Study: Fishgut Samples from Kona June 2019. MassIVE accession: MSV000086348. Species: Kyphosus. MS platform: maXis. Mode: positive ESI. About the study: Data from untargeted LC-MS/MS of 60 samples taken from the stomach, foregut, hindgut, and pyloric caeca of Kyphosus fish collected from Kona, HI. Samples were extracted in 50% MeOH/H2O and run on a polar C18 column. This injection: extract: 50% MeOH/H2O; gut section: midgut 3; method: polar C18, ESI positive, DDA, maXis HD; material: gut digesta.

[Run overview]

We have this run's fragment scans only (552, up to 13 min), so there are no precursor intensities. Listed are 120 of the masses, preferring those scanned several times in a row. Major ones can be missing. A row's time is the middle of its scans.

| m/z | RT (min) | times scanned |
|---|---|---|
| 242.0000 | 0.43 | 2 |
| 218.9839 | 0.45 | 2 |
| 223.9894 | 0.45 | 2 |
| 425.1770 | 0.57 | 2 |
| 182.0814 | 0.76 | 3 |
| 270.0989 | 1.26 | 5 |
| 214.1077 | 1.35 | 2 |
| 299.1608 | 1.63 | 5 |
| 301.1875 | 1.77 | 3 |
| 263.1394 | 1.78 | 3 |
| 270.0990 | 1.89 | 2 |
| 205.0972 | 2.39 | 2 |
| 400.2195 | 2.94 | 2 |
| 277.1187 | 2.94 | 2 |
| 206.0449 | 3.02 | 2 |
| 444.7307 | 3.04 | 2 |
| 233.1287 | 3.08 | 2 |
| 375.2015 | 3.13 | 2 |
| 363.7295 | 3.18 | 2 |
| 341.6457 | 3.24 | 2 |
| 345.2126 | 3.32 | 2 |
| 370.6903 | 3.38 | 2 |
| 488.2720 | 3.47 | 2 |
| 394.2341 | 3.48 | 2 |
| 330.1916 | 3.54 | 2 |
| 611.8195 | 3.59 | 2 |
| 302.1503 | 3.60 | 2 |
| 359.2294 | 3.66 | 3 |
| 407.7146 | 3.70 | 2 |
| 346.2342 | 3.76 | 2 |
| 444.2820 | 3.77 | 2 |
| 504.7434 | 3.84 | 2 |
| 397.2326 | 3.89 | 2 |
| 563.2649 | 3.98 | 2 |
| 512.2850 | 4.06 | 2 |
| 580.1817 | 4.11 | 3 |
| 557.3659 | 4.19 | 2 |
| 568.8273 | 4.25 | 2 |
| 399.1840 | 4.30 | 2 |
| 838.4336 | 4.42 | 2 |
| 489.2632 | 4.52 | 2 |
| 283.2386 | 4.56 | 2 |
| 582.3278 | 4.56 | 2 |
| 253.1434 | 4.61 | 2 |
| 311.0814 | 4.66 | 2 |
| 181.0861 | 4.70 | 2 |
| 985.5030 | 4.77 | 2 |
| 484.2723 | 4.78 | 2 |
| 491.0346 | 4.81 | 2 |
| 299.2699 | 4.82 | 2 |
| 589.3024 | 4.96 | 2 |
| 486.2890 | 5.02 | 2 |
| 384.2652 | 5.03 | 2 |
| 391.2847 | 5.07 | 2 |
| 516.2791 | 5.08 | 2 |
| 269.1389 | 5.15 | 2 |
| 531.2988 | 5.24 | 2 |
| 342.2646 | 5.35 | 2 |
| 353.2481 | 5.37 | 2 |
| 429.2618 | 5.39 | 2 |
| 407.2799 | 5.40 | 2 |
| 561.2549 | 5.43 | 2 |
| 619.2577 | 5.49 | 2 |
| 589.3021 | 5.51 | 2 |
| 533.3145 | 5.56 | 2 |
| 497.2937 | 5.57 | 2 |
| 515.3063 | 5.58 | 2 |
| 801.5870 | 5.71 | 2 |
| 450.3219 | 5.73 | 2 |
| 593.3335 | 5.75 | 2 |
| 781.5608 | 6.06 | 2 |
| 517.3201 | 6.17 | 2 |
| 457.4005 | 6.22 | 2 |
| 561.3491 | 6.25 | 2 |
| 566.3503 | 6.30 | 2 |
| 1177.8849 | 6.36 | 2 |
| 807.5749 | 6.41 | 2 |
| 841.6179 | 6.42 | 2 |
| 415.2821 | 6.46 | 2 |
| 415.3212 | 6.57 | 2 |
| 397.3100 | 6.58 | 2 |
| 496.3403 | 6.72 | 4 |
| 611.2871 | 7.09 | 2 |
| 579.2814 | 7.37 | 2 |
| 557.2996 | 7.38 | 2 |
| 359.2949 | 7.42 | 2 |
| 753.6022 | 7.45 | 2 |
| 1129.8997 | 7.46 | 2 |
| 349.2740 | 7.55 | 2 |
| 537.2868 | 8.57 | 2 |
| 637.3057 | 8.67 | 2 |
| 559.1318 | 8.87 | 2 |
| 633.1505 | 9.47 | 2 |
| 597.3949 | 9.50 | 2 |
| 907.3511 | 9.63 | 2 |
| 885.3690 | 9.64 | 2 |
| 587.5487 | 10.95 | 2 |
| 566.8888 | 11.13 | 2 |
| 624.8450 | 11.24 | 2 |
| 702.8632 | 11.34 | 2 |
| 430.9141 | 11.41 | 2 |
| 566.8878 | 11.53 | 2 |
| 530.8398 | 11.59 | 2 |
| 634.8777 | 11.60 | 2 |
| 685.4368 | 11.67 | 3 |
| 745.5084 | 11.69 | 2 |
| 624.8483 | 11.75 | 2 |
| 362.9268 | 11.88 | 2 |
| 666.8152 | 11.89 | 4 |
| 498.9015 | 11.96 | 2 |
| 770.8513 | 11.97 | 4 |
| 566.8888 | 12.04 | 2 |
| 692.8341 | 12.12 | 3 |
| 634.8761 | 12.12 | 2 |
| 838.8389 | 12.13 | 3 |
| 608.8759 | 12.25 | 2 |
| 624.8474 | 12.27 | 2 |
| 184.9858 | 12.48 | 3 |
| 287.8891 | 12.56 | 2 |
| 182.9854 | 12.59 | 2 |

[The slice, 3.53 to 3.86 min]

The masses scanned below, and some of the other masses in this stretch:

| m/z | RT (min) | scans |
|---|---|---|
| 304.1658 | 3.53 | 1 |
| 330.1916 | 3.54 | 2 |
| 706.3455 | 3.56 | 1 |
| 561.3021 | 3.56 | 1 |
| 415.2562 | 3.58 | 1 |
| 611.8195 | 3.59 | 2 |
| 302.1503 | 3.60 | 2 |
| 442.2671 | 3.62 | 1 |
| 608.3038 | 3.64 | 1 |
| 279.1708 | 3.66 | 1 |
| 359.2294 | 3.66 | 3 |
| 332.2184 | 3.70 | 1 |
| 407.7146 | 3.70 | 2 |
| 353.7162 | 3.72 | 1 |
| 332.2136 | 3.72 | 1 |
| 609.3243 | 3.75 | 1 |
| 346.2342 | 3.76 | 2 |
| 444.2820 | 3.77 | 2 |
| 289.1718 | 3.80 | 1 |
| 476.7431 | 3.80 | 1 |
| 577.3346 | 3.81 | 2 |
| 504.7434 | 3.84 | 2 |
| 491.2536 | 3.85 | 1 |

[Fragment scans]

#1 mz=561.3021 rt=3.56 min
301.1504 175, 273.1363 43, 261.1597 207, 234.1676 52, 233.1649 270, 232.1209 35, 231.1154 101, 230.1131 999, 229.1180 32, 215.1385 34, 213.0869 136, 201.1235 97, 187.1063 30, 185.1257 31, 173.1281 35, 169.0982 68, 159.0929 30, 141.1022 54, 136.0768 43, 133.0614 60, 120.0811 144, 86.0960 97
Tentative composition C27H41N6O7+. Another ion of the same compound would help confirm this.
Assigned peaks: 301.1504 C12H21N4O5+ | 261.1597 C15H21N2O2+ | 233.1649 C14H21N2O+ | 230.1131 C9H16N3O4+ | 213.0869 C9H13N2O4+ | 201.1235 C9H17N2O3+ | 169.0982 C8H13N2O2+ | 141.1022 C7H13N2O+ | 133.0614 C4H9N2O3+ | 120.0811 C8H10N+ | 86.0960 C5H12N+

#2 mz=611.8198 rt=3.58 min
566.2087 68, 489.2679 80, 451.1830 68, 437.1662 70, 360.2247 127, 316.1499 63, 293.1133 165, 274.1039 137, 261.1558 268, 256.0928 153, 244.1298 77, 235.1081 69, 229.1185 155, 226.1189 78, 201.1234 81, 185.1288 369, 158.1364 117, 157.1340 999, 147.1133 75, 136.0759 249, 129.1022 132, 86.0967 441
Low-mass fragments fit 157.1340 C8H17N2O+, 147.1133 C6H15N2O2+, 136.0759 C8H10NO+, 129.1022 C6H13N2O+, 86.0967 C5H12N+. Formula: undetermined. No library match.

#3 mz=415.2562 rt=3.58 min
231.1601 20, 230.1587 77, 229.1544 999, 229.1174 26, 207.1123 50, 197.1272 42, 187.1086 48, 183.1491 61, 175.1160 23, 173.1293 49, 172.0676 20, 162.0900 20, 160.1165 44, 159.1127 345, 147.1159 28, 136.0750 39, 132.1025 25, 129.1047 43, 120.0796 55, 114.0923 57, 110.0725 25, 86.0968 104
[M+H]+ of C19H34N4O6; a weak lead is CCC(C)C(NC(=O)C1CCCN1C(=O)C(NC(=O)C(N)CO)C(C)C)C(=O)O or something close to it.
Assigned peaks: 229.1544 C11H21N2O3+ loss of C8H14N2O3 | 207.1123 C11H15N2O2+ | 187.1086 C8H15N2O3+ | 183.1491 C10H19N2O+ | 173.1293 C8H17N2O2+ | 159.1127 C7H15N2O2+ | 114.0923 C6H12NO+ | 86.0968 C5H12N+
Chance of each structure for C19H34N4O6 [M+H]+: CCC(C)C(NC(=O)C1CCCN1C(=O)C(NC(=O)C(N)CO)C(C)C)C(=O)O, p=0.26 | CC(C)CC(NC(=O)C1CCCN1C(=O)C(NC(=O)C(N)CO)C(C)C)C(=O)O (in silico), p=0.06 | not listed, p=0.68

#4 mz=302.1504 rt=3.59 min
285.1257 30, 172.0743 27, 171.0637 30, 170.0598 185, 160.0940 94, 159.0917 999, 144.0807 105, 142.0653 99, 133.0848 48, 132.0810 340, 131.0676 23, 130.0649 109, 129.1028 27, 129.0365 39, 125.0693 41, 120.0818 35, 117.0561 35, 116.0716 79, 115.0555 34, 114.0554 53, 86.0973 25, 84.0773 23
Likely trp-pro, NC(Cc1c[nH]c2ccccc12)C(=O)N1CCCC1C(=O)O or a close isomer (C16H19N3O3, [M+H]+). Likely class: Carboxylic acids and derivatives.
Assigned peaks: 170.0598 C11H8NO+ loss of C5H12N2O2 | 159.0917 C10H11N2+ loss of C6H9NO3 | 144.0807 C10H10N+ loss of C6H10N2O3 | 142.0653 C10H8N+ loss of C6H12N2O3 | 132.0810 C9H10N+ loss of C7H10N2O3 | 130.0649 C9H8N+ loss of C7H12N2O3 | 116.0716 C5H10NO2+ loss of C11H10N2O | 114.0554 C5H8NO2+ loss of C11H12N2O

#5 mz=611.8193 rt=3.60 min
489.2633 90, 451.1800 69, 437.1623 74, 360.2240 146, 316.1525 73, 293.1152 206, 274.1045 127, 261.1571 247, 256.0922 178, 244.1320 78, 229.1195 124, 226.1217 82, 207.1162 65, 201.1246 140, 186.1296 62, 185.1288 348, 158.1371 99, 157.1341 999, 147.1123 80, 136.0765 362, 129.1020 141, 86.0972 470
Low-mass fragments fit 157.1341 C8H17N2O+, 147.1123 C6H15N2O2+, 136.0765 C8H10NO+, 86.0972 C5H12N+. Formula: undetermined. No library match.

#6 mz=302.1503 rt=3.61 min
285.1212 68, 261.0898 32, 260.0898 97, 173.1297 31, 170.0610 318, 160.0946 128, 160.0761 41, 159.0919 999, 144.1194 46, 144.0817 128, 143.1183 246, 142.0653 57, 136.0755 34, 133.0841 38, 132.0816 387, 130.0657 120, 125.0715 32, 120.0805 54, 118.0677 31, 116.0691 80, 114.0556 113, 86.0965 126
Likely trp-pro, NC(Cc1c[nH]c2ccccc12)C(=O)N1CCCC1C(=O)O or a close isomer (C16H19N3O3, [M+H]+). Likely class: Carboxylic acids and derivatives.
Assigned peaks: 170.0610 C11H8NO+ loss of C5H12N2O2 | 160.0761 C10H10NO+ loss of C6H10N2O2 | 159.0919 C10H11N2+ loss of C6H9NO3 | 144.0817 C10H10N+ loss of C6H10N2O3 | 143.1183 C7H15N2O+ loss of C9H5NO2 | 142.0653 C10H8N+ loss of C6H12N2O3 | 132.0816 C9H10N+ loss of C7H10N2O3 | 130.0657 C9H8N+ loss of C7H12N2O3 | 120.0805 C8H10N+ loss of C8H10N2O3 | 114.0556 C5H8NO2+ loss of C11H12N2O | 86.0965 C5H12N+

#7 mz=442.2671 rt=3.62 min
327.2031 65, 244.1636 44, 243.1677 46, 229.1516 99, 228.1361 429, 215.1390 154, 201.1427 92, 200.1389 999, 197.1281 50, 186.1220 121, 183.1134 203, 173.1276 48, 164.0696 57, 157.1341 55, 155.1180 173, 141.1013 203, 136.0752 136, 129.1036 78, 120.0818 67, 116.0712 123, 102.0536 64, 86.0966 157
Tentative composition C20H36N5O6+. This spectrum alone may not be enough to confirm it.
Assigned peaks: 327.2031 C15H27N4O4+ loss of C5H9NO2 | 215.1390 C10H19N2O3+ | 200.1389 C9H18N3O2+ | 197.1281 C10H17N2O2+ | 183.1134 C9H15N2O2+ | 157.1341 C8H17N2O+ | 155.1180 C8H15N2O+ | 136.0752 C8H10NO+ | 116.0712 C5H10NO2+ | 86.0966 C5H12N+

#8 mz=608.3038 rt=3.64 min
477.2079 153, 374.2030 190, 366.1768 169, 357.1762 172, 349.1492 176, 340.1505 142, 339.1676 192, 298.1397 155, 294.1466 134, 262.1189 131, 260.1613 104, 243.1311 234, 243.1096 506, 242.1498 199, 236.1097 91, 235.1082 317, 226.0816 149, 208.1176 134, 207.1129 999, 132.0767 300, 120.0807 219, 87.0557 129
Tentative composition C27H42N7O9+.
Assigned peaks: 477.2079 C21H29N6O7+ loss of C6H13NO2 | 374.2030 C15H28N5O6+ | 357.1762 C15H25N4O6+ | 298.1397 C13H20N3O5+ | 294.1466 C15H16N7+ | 262.1189 C13H16N3O3+ | 243.1311 C6H19N4O6+ | 243.1096 C9H15N4O4+ | 242.1498 C11H20N3O3+ | 235.1082 C12H15N2O3+ | 226.0816 C9H12N3O4+ | 207.1129 C11H15N2O2+ | 132.0767 C4H10N3O2+ | 120.0807 C8H10N+ | 87.0557 C3H7N2O+

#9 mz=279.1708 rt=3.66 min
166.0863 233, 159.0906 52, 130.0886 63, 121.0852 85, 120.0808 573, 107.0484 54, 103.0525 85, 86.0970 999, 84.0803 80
[M+H]+ of C15H22N2O3. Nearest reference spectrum H-Leu-Phe-OH, CC(C)CC(N)C(=O)NC(Cc1ccccc1)C(=O)O; the fit is partial, so an isomer is as likely. (Organic acids and derivatives > Carboxylic acids and derivatives).
Assigned peaks: 166.0863 C9H12NO2+ loss of C6H11NO | 120.0808 C8H10N+ loss of C7H13NO3 | 86.0970 C5H12N+ loss of C10H11NO3 | 84.0803 C5H10N+ loss of C10H13NO3

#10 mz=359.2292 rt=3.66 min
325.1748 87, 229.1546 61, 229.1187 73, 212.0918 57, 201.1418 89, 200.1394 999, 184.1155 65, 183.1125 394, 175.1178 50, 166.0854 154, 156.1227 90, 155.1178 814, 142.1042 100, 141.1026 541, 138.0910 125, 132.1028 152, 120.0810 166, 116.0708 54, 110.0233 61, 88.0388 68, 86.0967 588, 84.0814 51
Likely formula C16H30N4O5 ([M+H]+, ion C16H31N4O5+). Likely class: Polypeptides.
Assigned peaks: 229.1546 C11H21N2O3+ loss of C5H10N2O2 | 229.1187 C10H17N2O4+ loss of C6H14N2O | 212.0918 C10H14NO4+ loss of C6H17N3O | 200.1394 C9H18N3O2+ loss of C7H13NO3 | 183.1125 C9H15N2O2+ loss of C7H16N2O3 | 166.0854 C9H12NO2+ loss of C7H19N3O3 | 155.1178 C8H15N2O+ | 141.1026 C7H13N2O+ | 138.0910 C8H12NO+ | 132.1028 C6H14NO2+ | 120.0810 C8H10N+ | 116.0708 C5H10NO2+ | 110.0233 C5H4NO2+ | 88.0388 C3H6NO2+ | 86.0967 C5H12N+ | 84.0814 C5H10N+

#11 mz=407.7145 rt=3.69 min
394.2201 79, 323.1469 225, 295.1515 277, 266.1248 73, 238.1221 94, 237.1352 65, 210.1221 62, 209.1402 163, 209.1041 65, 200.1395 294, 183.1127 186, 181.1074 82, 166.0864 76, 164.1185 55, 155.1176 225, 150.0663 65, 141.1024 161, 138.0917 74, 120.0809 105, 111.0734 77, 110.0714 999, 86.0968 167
Low-mass fragments fit 141.1024 C7H13N2O+, 138.0917 C8H12NO+, 120.0809 C8H10N+, 110.0714 C5H8N3+, 86.0968 C5H12N+. Formula: undetermined. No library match.

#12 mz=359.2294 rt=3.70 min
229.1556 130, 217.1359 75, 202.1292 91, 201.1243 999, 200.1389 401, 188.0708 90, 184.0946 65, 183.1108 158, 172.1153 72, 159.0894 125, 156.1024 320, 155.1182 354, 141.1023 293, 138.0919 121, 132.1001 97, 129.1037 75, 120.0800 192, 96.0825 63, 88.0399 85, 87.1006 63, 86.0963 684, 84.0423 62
[M+H]+ of C16H30N4O5; a weak lead is Asn-Ile-Leu, CCC(C)C(NC(=O)C(N)CC(N)=O)C(=O)NC(CC(C)C)C(=O)O or something close to it. Likely class: Polypeptides.
Assigned peaks: 229.1556 C11H21N2O3+ loss of C5H10N2O2 | 201.1243 C9H17N2O3+ loss of C7H14N2O2 | 200.1389 C9H18N3O2+ loss of C7H13NO3 | 188.0708 C11H10NO2+ | 156.1024 C8H14NO2+ | 155.1182 C8H15N2O+ | 141.1023 C7H13N2O+ | 138.0919 C8H12NO+ | 120.0800 C8H10N+ | 88.0399 C3H6NO2+ | 86.0963 C5H12N+

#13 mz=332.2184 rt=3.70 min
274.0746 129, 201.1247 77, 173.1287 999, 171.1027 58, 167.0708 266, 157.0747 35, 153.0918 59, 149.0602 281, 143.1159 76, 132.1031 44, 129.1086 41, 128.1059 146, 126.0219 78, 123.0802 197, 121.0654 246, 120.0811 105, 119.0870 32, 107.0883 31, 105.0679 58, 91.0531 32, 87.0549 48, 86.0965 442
Tentative composition C15H30N3O5+.
Assigned peaks: 173.1287 C8H17N2O2+ loss of C7H13NO3 | 167.0708 C9H11O3+ | 153.0918 C9H13O2+ loss of C6H17N3O3 | 149.0602 C9H9O2+ | 123.0802 C8H11O+ | 121.0654 C8H9O+ | 120.0811 C8H10N+ | 87.0549 C3H7N2O+ | 86.0965 C5H12N+
Chance of each structure for C15H29N3O5 [M+H]+: Ser-Ile-Ile, CCC(C)C(NC(=O)C(NC(=O)C(N)CO)C(C)CC)C(=O)O, p=0.13 | Ser-Leu-Leu, CC(C)CC(NC(=O)C(CC(C)C)NC(=O)C(N)CO)C(=O)O, p=0.10 | Ser-Ile-Leu, CCC(C)C(NC(=O)C(N)CO)C(=O)NC(CC(C)C)C(=O)O, p=0.09 | Thr-Val-Leu, CC(C)CC(NC(=O)C(NC(=O)C(N)C(C)O)C(C)C)C(=O)O, p=0.05 | Ser-Leu-Ile, CCC(C)C(NC(=O)C(CC(C)C)NC(=O)C(N)CO)C(=O)O, p=0.05 | not listed, p=0.58

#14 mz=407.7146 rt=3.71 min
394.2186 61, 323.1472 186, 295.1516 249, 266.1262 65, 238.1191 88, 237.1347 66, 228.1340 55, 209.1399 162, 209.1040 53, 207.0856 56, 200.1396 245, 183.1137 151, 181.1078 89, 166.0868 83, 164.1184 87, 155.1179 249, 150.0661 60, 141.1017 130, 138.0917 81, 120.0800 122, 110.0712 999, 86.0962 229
Low-mass fragments fit 166.0868 C9H12NO2+, 164.1184 C9H14N3+, 155.1179 C8H15N2O+, 138.0917 C8H12NO+, 110.0712 C5H8N3+, 86.0962 C5H12N+. Formula: undetermined. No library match.

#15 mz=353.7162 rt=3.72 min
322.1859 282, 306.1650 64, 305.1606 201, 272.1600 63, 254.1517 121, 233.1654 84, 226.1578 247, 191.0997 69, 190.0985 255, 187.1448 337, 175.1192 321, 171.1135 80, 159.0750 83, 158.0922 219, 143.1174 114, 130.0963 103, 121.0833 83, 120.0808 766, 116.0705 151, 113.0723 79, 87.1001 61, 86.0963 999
Low-mass fragments fit 120.0808 C8H10N+, 116.0705 C5H10NO2+, 86.0963 C5H12N+. Formula: undetermined. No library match.

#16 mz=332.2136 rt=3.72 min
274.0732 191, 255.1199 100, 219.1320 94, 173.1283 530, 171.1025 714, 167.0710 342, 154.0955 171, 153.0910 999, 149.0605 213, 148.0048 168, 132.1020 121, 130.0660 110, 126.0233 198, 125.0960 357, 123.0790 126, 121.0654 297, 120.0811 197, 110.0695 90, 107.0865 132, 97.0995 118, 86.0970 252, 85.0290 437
Low-mass fragments fit 132.1020 C6H14NO2+, 121.0654 C8H9O+, 120.0811 C8H10N+, 86.0970 C5H12N+, 85.0290 C4H5O2+. Formula: undetermined. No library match.

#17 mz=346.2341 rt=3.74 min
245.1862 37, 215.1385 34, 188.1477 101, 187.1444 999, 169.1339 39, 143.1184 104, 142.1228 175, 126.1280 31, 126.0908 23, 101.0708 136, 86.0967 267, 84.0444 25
Likely formula C16H31N3O5 ([M+H]+, ion C16H32N3O5+). Likely class: Polypeptides.
Assigned peaks: 187.1444 C9H19N2O2+ loss of C7H13NO3 | 143.1184 C7H15N2O+ | 142.1228 C8H16NO+ | 101.0708 C4H9N2O+ | 86.0967 C5H12N+
Chance of each structure for C16H31N3O5 [M+H]+: Thr-Ile-Leu, CCC(C)C(NC(=O)C(N)C(C)O)C(=O)NC(CC(C)C)C(=O)O, p=0.10 | Thr-Ile-Ile, CCC(C)C(NC(=O)C(NC(=O)C(N)C(C)O)C(C)CC)C(=O)O, p=0.08 | Thr-Leu-Ile, CCC(C)C(NC(=O)C(CC(C)C)NC(=O)C(N)C(C)O)C(=O)O, p=0.05 | Thr-Leu-Leu, CC(C)CC(NC(=O)C(CC(C)C)NC(=O)C(N)C(C)O)C(=O)O, p=0.04 | not listed, p=0.73

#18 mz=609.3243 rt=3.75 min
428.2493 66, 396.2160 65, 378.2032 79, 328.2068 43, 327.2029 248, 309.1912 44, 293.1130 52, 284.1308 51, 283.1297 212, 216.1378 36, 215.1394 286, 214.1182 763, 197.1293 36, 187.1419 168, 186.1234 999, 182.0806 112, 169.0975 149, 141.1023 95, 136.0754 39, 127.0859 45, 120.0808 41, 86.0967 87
Tentative composition C28H45N6O9+.
Assigned peaks: 428.2493 C19H34N5O6+ loss of C9H11NO3 | 396.2160 C24H30NO4+ | 378.2032 C19H28N3O5+ | 293.1130 C14H17N2O5+ | 215.1394 C10H19N2O3+ | 214.1182 C9H16N3O3+ | 186.1234 C8H16N3O2+ | 182.0806 C9H12NO3+ | 169.0975 C8H13N2O2+ | 141.1023 C7H13N2O+ | 127.0859 C6H11N2O+ | 120.0808 C8H10N+ | 86.0967 C5H12N+

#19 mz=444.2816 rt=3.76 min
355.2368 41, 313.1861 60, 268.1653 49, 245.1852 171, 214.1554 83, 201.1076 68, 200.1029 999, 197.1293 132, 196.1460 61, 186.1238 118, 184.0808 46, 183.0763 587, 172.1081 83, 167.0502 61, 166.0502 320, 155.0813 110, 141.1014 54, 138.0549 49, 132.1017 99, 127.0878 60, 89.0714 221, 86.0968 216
Likely formula C20H37N5O6 ([M+H]+, ion C20H38N5O6+).
Assigned peaks: 313.1861 C14H25N4O4+ loss of C6H13NO2 | 268.1653 C13H22N3O3+ loss of C7H16N2O3 | 245.1852 C12H25N2O3+ loss of C8H13N3O3 | 214.1554 C10H20N3O2+ | 200.1029 C8H14N3O3+ | 197.1293 C10H17N2O2+ | 186.1238 C8H16N3O2+ | 183.0763 C8H11N2O3+ | 172.1081 C7H14N3O2+ | 167.0502 C12H7O+ | 166.0502 C8H8NO3+ | 155.0813 C7H11N2O2+ | 141.1014 C7H13N2O+ | 138.0549 C7H8NO2+ | 132.1017 C6H14NO2+ | 89.0714 C3H9N2O+ | 86.0968 C5H12N+

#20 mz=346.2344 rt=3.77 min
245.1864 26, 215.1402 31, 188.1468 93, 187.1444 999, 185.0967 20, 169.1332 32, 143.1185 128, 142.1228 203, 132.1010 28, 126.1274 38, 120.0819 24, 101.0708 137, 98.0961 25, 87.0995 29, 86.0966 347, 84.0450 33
Likely formula C16H31N3O5 ([M+H]+, ion C16H32N3O5+). Likely class: Polypeptides.
Assigned peaks: 187.1444 C9H19N2O2+ loss of C7H13NO3 | 143.1185 C7H15N2O+ | 142.1228 C8H16NO+ | 101.0708 C4H9N2O+ | 86.0966 C5H12N+
Chance of each structure for C16H31N3O5 [M+H]+: Thr-Ile-Leu, CCC(C)C(NC(=O)C(N)C(C)O)C(=O)NC(CC(C)C)C(=O)O, p=0.10 | Thr-Ile-Ile, CCC(C)C(NC(=O)C(NC(=O)C(N)C(C)O)C(C)CC)C(=O)O, p=0.08 | Thr-Leu-Ile, CCC(C)C(NC(=O)C(CC(C)C)NC(=O)C(N)C(C)O)C(=O)O, p=0.05 | Thr-Leu-Leu, CC(C)CC(NC(=O)C(CC(C)C)NC(=O)C(N)C(C)O)C(=O)O, p=0.04 | not listed, p=0.73

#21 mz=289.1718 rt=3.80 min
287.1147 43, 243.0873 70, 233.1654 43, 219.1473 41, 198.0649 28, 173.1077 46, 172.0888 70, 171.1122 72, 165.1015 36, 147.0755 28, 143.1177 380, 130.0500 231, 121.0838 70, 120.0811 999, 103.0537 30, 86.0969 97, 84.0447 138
Low-mass fragments fit 120.0811 C8H10N+, 86.0969 C5H12N+, 84.0447 C4H6NO+. Formula: undetermined. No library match.

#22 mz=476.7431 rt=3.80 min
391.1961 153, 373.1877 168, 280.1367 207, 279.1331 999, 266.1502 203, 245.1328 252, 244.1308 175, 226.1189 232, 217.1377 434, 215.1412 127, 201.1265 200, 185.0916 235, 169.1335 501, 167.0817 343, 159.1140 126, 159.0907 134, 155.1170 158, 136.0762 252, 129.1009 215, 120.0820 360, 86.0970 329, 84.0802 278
Low-mass fragments fit 167.0817 C8H11N2O2+, 136.0762 C8H10NO+, 86.0970 C5H12N+, 84.0802 C5H10N+. Formula: undetermined. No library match.

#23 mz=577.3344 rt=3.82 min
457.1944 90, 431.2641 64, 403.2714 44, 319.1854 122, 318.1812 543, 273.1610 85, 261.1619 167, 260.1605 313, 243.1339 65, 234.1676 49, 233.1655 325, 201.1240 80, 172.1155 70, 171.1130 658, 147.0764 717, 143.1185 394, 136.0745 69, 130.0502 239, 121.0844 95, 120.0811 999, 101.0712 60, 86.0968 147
Likely formula C28H44N6O7 ([M+H]+, ion C28H45N6O7+). Likely class: Polypeptides.
Assigned peaks: 431.2641 C23H35N4O4+ loss of C5H10N2O3 | 403.2714 C22H35N4O3+ loss of C6H10N2O4 | 318.1812 C17H24N3O3+ | 273.1610 C16H21N2O2+ | 260.1605 C11H22N3O4+ | 243.1339 C11H19N2O4+ | 233.1655 C14H21N2O+ | 201.1240 C9H17N2O3+ | 171.1130 C8H15N2O2+ | 147.0764 C5H11N2O3+ | 143.1185 C7H15N2O+ | 130.0502 C5H8NO3+ | 120.0811 C8H10N+ | 101.0712 C4H9N2O+ | 86.0968 C5H12N+

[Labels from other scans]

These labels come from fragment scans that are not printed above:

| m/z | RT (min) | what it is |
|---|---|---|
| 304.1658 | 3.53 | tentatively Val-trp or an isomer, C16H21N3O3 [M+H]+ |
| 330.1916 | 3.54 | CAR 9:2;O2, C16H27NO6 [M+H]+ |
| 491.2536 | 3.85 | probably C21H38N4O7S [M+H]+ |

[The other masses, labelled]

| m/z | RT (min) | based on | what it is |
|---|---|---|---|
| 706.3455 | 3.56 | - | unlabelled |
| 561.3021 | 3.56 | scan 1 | tentatively C27H41N6O7+ |
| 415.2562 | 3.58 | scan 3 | tentatively CCC(C)C(NC(=O)C1CCCN1C(=O)C(NC(=O)C(N)CO)C(C)C)C(=O)O or an isomer, C19H34N4O6 [M+H]+ |
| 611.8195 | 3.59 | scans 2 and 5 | unlabelled |
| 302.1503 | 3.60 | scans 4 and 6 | likely trp-pro or an isomer, C16H19N3O3 [M+H]+ |
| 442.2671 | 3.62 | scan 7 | tentatively C20H36N5O6+ |
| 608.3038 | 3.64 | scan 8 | tentatively C27H42N7O9+ |
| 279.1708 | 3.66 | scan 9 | tentatively H-Leu-Phe-OH or an isomer, C15H22N2O3 [M+H]+ |
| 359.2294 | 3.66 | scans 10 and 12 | tentatively Asn-Ile-Leu or an isomer, C16H30N4O5 [M+H]+ |
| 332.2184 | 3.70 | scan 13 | tentatively C15H30N3O5+ |
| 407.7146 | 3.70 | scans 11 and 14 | unlabelled |
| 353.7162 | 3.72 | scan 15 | unlabelled |
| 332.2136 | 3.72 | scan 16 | unlabelled |
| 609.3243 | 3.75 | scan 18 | tentatively C28H45N6O9+ |
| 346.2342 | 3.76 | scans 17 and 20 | probably C16H31N3O5 [M+H]+ |
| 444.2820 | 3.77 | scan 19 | probably C20H37N5O6 [M+H]+ |
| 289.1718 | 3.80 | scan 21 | unlabelled |
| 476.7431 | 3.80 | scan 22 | unlabelled |
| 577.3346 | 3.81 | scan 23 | probably C28H44N6O7 [M+H]+ |
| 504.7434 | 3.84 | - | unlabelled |